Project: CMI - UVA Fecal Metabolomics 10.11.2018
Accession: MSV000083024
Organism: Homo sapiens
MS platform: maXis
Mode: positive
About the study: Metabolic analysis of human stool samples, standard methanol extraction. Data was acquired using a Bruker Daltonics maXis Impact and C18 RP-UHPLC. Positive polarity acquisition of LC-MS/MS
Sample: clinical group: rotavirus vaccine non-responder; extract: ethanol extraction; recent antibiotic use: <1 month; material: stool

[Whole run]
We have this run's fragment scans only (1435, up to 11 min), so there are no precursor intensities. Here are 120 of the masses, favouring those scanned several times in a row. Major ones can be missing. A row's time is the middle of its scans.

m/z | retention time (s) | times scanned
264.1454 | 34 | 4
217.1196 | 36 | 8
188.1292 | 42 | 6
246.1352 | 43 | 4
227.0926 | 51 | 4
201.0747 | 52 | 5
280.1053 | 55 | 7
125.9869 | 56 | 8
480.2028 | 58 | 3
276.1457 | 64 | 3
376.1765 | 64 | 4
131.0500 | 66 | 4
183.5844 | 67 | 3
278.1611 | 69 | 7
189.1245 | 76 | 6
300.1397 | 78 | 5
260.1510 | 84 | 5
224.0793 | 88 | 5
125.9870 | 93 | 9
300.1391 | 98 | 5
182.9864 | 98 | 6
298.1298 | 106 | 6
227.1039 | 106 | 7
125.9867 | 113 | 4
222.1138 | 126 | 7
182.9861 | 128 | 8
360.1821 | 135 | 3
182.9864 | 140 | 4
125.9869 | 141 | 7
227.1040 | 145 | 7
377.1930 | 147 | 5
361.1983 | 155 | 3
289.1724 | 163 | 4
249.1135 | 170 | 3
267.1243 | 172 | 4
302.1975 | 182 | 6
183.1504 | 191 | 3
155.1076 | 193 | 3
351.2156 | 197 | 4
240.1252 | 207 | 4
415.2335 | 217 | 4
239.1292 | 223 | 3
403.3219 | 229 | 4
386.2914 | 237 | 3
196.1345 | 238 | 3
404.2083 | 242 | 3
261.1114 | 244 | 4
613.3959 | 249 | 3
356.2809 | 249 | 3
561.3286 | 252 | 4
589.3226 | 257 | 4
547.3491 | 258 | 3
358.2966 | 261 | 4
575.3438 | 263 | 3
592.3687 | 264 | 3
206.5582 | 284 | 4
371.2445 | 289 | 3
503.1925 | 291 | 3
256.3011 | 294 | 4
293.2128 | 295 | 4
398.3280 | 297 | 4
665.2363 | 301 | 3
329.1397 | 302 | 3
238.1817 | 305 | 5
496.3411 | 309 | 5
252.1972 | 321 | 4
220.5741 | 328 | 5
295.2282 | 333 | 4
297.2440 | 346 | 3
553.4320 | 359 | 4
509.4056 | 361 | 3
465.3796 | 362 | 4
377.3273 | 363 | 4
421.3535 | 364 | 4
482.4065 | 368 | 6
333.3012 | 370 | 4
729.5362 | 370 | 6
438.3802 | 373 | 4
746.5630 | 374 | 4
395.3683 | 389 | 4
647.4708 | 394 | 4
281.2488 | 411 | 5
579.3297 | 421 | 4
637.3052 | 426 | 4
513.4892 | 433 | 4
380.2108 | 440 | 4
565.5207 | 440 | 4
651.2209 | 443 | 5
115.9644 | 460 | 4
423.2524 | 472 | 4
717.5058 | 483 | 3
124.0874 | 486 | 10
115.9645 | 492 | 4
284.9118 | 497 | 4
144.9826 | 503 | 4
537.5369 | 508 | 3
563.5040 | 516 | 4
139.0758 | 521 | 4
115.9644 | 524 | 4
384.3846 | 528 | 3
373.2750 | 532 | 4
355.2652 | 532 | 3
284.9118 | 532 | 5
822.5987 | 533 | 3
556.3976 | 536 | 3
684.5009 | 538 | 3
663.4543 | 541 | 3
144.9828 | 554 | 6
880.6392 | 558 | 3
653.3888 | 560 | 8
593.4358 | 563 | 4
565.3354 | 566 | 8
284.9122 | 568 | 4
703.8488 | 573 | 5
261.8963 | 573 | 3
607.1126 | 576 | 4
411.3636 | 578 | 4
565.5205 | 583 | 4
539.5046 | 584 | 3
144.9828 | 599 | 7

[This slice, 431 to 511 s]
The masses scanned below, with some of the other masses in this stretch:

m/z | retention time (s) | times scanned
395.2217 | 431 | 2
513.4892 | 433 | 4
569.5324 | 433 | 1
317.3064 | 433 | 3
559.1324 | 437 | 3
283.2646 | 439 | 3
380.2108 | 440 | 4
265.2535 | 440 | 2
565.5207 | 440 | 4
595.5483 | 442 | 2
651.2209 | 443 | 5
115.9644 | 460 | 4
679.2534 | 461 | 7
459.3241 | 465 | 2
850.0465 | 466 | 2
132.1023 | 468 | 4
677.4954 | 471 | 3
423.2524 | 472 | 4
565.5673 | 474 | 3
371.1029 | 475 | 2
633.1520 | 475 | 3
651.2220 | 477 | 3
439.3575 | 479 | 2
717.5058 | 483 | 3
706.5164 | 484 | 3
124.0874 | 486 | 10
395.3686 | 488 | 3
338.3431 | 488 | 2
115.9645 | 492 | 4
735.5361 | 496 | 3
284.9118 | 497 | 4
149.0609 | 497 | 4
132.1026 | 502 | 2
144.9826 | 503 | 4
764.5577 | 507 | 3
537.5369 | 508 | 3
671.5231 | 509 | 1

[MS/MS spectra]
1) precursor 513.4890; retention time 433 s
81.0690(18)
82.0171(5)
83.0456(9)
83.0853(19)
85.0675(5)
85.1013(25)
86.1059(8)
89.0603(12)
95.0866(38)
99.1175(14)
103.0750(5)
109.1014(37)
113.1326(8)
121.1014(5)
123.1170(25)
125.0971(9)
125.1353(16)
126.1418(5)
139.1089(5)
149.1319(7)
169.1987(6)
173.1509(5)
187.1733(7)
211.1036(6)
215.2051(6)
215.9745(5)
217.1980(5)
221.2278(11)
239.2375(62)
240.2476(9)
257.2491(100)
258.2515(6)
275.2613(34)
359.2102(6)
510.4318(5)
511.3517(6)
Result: Ion formula C32H65O4+; adduct and structure open. Confidence 1.00.
Assigned peaks: 275.2613: C16H35O3+ | 257.2491: C16H33O2+ | 239.2375: C16H31O+ | 221.2278: C16H29+ | 217.1980: C16H25+ | 149.1319: C11H17+ | 125.0971: C8H13O+ | 123.1170: C9H15+ | 121.1014: C9H13+ | 113.1326: C8H17+ | 109.1014: C8H13+ | 103.0750: C5H11O2+ | 99.1175: C7H15+ | 95.0866: C7H11+ | 85.1013: C6H13+ | 83.0853: C6H11+ | 81.0690: C6H9+

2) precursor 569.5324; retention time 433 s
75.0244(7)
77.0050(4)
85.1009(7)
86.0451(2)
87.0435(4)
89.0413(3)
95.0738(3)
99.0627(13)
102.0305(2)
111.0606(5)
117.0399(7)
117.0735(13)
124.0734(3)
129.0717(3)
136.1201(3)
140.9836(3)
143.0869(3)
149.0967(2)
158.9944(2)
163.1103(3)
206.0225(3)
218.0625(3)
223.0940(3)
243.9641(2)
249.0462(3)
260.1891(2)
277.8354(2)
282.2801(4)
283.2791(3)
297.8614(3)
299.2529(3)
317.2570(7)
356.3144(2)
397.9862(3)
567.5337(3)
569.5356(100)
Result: Low-mass fragments fit 143.0869 C11H11+, 87.0435 C4H7O2+, 85.1009 C6H13+.

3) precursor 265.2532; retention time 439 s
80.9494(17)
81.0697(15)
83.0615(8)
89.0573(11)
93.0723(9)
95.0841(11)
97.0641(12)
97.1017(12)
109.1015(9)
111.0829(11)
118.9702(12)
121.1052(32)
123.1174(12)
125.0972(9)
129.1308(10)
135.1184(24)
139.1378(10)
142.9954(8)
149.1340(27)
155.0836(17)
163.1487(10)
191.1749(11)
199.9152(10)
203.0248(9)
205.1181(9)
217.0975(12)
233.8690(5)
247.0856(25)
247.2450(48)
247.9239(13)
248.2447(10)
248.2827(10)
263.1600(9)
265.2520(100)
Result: Ion formula C18H33O+; adduct and structure open.

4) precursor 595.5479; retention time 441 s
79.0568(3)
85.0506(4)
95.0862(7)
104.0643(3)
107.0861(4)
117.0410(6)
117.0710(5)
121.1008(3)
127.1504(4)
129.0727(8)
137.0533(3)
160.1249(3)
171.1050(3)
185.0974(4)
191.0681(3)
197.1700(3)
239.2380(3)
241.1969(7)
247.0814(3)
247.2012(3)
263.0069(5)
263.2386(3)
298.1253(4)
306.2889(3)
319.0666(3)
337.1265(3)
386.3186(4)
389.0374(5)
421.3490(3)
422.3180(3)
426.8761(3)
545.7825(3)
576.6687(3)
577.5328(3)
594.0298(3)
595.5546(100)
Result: Tentative composition C38H73O4+. The selected precursor is its M+2 isotope peak.

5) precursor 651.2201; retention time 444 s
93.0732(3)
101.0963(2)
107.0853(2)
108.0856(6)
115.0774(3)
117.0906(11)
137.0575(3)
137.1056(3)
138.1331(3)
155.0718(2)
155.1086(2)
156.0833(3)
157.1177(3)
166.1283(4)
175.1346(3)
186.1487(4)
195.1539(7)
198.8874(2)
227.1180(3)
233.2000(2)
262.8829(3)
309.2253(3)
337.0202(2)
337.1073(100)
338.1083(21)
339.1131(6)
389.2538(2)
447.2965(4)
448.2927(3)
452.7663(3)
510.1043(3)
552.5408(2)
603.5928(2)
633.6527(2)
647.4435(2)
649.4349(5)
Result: Ion formula C36H36NaO10+; adduct and structure open. This scan alone may not settle the call. Confidence 0.96.
Assigned peaks: 117.0906: C6H13O2+

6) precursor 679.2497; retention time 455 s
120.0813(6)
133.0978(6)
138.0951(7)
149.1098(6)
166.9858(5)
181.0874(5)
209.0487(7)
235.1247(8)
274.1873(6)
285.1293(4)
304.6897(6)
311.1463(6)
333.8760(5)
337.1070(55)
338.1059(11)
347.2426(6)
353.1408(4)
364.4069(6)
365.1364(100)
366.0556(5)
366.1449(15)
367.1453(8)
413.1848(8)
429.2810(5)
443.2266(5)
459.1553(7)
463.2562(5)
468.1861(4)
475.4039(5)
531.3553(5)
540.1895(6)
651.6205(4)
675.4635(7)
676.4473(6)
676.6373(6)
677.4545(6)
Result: Tentative composition C36H35N6O8+. This scan alone may not settle the call. Confidence 0.80.
Assigned peaks: 235.1247: C16H15N2+ | 181.0874: C10H13O3+ | 133.0978: C5H13N2O2+ | 120.0813: C8H10N+

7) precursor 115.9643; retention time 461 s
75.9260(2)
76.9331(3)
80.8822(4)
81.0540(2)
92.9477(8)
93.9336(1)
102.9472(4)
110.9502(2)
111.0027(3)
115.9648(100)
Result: Reads as inorganic or metal-containing ion. This scan alone may not settle the call. Confidence 0.78.

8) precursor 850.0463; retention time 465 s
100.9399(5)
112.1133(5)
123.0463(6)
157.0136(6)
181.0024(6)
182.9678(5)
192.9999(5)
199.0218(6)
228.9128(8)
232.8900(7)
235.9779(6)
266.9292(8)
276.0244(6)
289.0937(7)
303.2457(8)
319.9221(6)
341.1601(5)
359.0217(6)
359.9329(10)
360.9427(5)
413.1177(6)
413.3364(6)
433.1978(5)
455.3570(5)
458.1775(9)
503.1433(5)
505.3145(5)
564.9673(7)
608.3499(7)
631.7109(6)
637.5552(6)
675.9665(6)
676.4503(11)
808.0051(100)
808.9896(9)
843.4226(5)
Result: Precursor loses C3H6 to 808.0051. Low-mass fragments fit 112.1133 C7H14N+.

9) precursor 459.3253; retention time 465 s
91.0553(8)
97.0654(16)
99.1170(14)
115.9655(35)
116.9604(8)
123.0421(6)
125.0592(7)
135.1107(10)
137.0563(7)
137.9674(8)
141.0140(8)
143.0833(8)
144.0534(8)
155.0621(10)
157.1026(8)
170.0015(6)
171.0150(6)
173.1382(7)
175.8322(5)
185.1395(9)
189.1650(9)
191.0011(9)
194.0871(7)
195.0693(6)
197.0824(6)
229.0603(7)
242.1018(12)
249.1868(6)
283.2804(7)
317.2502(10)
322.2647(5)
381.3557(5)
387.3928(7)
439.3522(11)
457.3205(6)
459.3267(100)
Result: Tentative composition C30H44NaO2+. Another ion of the same compound would help confirm this.

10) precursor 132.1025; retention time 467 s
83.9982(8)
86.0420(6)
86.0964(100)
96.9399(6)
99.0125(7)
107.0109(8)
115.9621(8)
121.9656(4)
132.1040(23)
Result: Likely formula C6H13NO2 ([M+H]+, ion C6H14NO2+). Confidence 0.99. Likely class: Carboxylic acids and derivatives.
Assigned peaks: 132.1040: C6H14NO2+ (precursor) | 86.0964: C5H12N+ loss of CH2O2
Chance of each structure for C6H13NO2 [M+H]+: Isoleucine, CCC(C)C(N)C(=O)O, p=21% | Leucine, CC(C)CC(N)C(=O)O, p=5% | something else, p=74%

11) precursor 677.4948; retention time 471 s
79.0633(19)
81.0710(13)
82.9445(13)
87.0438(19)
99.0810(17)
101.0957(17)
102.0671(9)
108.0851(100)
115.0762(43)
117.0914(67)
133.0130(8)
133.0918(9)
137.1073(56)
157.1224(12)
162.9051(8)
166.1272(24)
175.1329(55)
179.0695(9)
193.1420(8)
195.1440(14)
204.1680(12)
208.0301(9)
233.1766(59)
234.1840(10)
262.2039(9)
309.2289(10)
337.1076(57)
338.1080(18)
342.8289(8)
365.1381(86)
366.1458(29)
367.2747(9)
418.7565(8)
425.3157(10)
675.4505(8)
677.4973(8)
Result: Low-mass fragments fit 87.0438 C4H7O2+, 81.0710 C6H9+.

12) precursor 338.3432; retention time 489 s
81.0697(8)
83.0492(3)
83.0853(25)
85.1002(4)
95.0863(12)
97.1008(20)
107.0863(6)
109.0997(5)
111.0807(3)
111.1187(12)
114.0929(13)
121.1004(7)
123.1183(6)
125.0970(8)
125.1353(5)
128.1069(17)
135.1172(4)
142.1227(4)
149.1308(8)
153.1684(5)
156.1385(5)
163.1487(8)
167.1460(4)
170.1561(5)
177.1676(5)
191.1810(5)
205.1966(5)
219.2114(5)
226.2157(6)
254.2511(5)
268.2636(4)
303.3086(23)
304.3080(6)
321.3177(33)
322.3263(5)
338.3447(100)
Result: Likely formula C22H43NO ([M+H]+, ion C22H44NO+). Confidence 0.96. Likely class: Fatty Acyls.
Assigned peaks: 338.3447: C22H44NO+ (precursor) | 321.3177: C22H41O+ loss of NH3 | 303.3086: C22H39+ loss of H2O + NH3 | 268.2636: C17H34NO+ loss of C5H10 | 254.2511: C16H32NO+ loss of C6H12 | 226.2157: C14H28NO+ loss of C8H16 | 170.1561: C10H20NO+ loss of C12H24 | 163.1487: C12H19+ | 156.1385: C9H18NO+ loss of C13H26 | 142.1227: C8H16NO+ loss of C14H28 | 135.1172: C10H15+ | 128.1069: C7H14NO+ | 125.0970: C8H13O+ | 123.1183: C9H15+ | 121.1004: C9H13+ | 114.0929: C6H12NO+ | 111.1187: C8H15+ | 111.0807: C7H11O+ | 107.0863: C8H11+ | 97.1008: C7H13+ | 95.0863: C7H11+ | 85.1002: C6H13+ | 83.0853: C6H11+ | 83.0492: C5H7O+ | 81.0697: C6H9+

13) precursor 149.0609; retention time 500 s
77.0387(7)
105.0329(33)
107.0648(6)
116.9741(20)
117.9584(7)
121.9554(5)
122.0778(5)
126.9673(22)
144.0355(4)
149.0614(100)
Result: Tentatively Cinnamic acid, O=C(O)C=Cc1ccccc1 (C9H8O2, [M+H]+).

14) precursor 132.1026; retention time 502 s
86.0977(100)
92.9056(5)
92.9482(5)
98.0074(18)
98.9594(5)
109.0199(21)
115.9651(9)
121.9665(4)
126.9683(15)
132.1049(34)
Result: Likely formula C6H13NO2 ([M+H]+, ion C6H14NO2+). Confidence 0.94. Likely class: Carboxylic acids and derivatives.
Assigned peaks: 86.0977: C5H12N+ loss of CH2O2
Chance of each structure for C6H13NO2 [M+H]+: Leucine, CC(C)CC(N)C(=O)O, p=50% | Isoleucine, CCC(C)C(N)C(=O)O, p=7% | something else, p=43%

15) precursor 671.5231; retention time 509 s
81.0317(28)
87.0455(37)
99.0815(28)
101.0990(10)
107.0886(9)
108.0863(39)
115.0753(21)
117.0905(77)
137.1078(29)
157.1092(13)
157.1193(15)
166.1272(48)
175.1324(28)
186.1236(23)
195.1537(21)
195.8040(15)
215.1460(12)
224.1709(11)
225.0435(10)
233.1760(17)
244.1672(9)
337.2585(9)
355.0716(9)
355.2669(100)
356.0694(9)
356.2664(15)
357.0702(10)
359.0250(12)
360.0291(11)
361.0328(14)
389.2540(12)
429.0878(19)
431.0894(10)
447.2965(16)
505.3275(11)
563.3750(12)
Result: Ion formula C42H71O6+; adduct and structure open. This scan alone may not settle the call. Some main peaks are unassigned, so the spectrum may be mixed.

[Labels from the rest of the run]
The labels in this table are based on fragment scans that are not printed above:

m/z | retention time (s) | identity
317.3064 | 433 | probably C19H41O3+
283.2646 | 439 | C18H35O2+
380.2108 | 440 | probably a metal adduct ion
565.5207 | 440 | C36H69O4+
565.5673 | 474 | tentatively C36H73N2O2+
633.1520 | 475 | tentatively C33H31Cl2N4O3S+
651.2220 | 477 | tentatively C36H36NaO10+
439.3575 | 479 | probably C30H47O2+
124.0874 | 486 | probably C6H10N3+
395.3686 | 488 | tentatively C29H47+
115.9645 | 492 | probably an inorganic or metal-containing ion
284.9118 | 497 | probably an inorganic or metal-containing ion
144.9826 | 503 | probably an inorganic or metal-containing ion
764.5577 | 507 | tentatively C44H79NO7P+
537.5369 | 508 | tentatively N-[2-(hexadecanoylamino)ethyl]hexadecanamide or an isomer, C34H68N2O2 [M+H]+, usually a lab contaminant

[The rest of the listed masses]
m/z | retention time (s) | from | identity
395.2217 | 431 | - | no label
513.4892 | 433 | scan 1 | C32H65O4+
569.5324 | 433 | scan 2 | no label
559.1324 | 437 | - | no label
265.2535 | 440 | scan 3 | probably C18H33O+
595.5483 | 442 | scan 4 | perhaps an isotope peak of C38H73O4+
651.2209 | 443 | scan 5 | probably C36H36NaO10+
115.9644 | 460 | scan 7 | probably an inorganic or metal-containing ion
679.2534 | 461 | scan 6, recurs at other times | tentatively C36H35N6O8+ (perhaps background, or a peak's tail)
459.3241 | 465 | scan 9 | tentatively C30H44NaO2+
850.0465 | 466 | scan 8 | no label
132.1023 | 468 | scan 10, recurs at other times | probably C6H13NO2 [M+H]+ (perhaps background, or a peak's tail)
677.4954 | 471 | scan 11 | no label
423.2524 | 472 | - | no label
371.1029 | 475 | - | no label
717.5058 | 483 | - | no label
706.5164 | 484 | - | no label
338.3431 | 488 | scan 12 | probably C22H43NO [M+H]+
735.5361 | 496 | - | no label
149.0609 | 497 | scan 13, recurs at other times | tentatively Cinnamic acid, C9H8O2 [M+H]+ (perhaps background, or a peak's tail)
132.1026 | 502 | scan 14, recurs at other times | probably C6H13NO2 [M+H]+ (perhaps background, or a peak's tail)
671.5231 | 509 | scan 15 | probably C42H71O6+ (the spectrum may be mixed)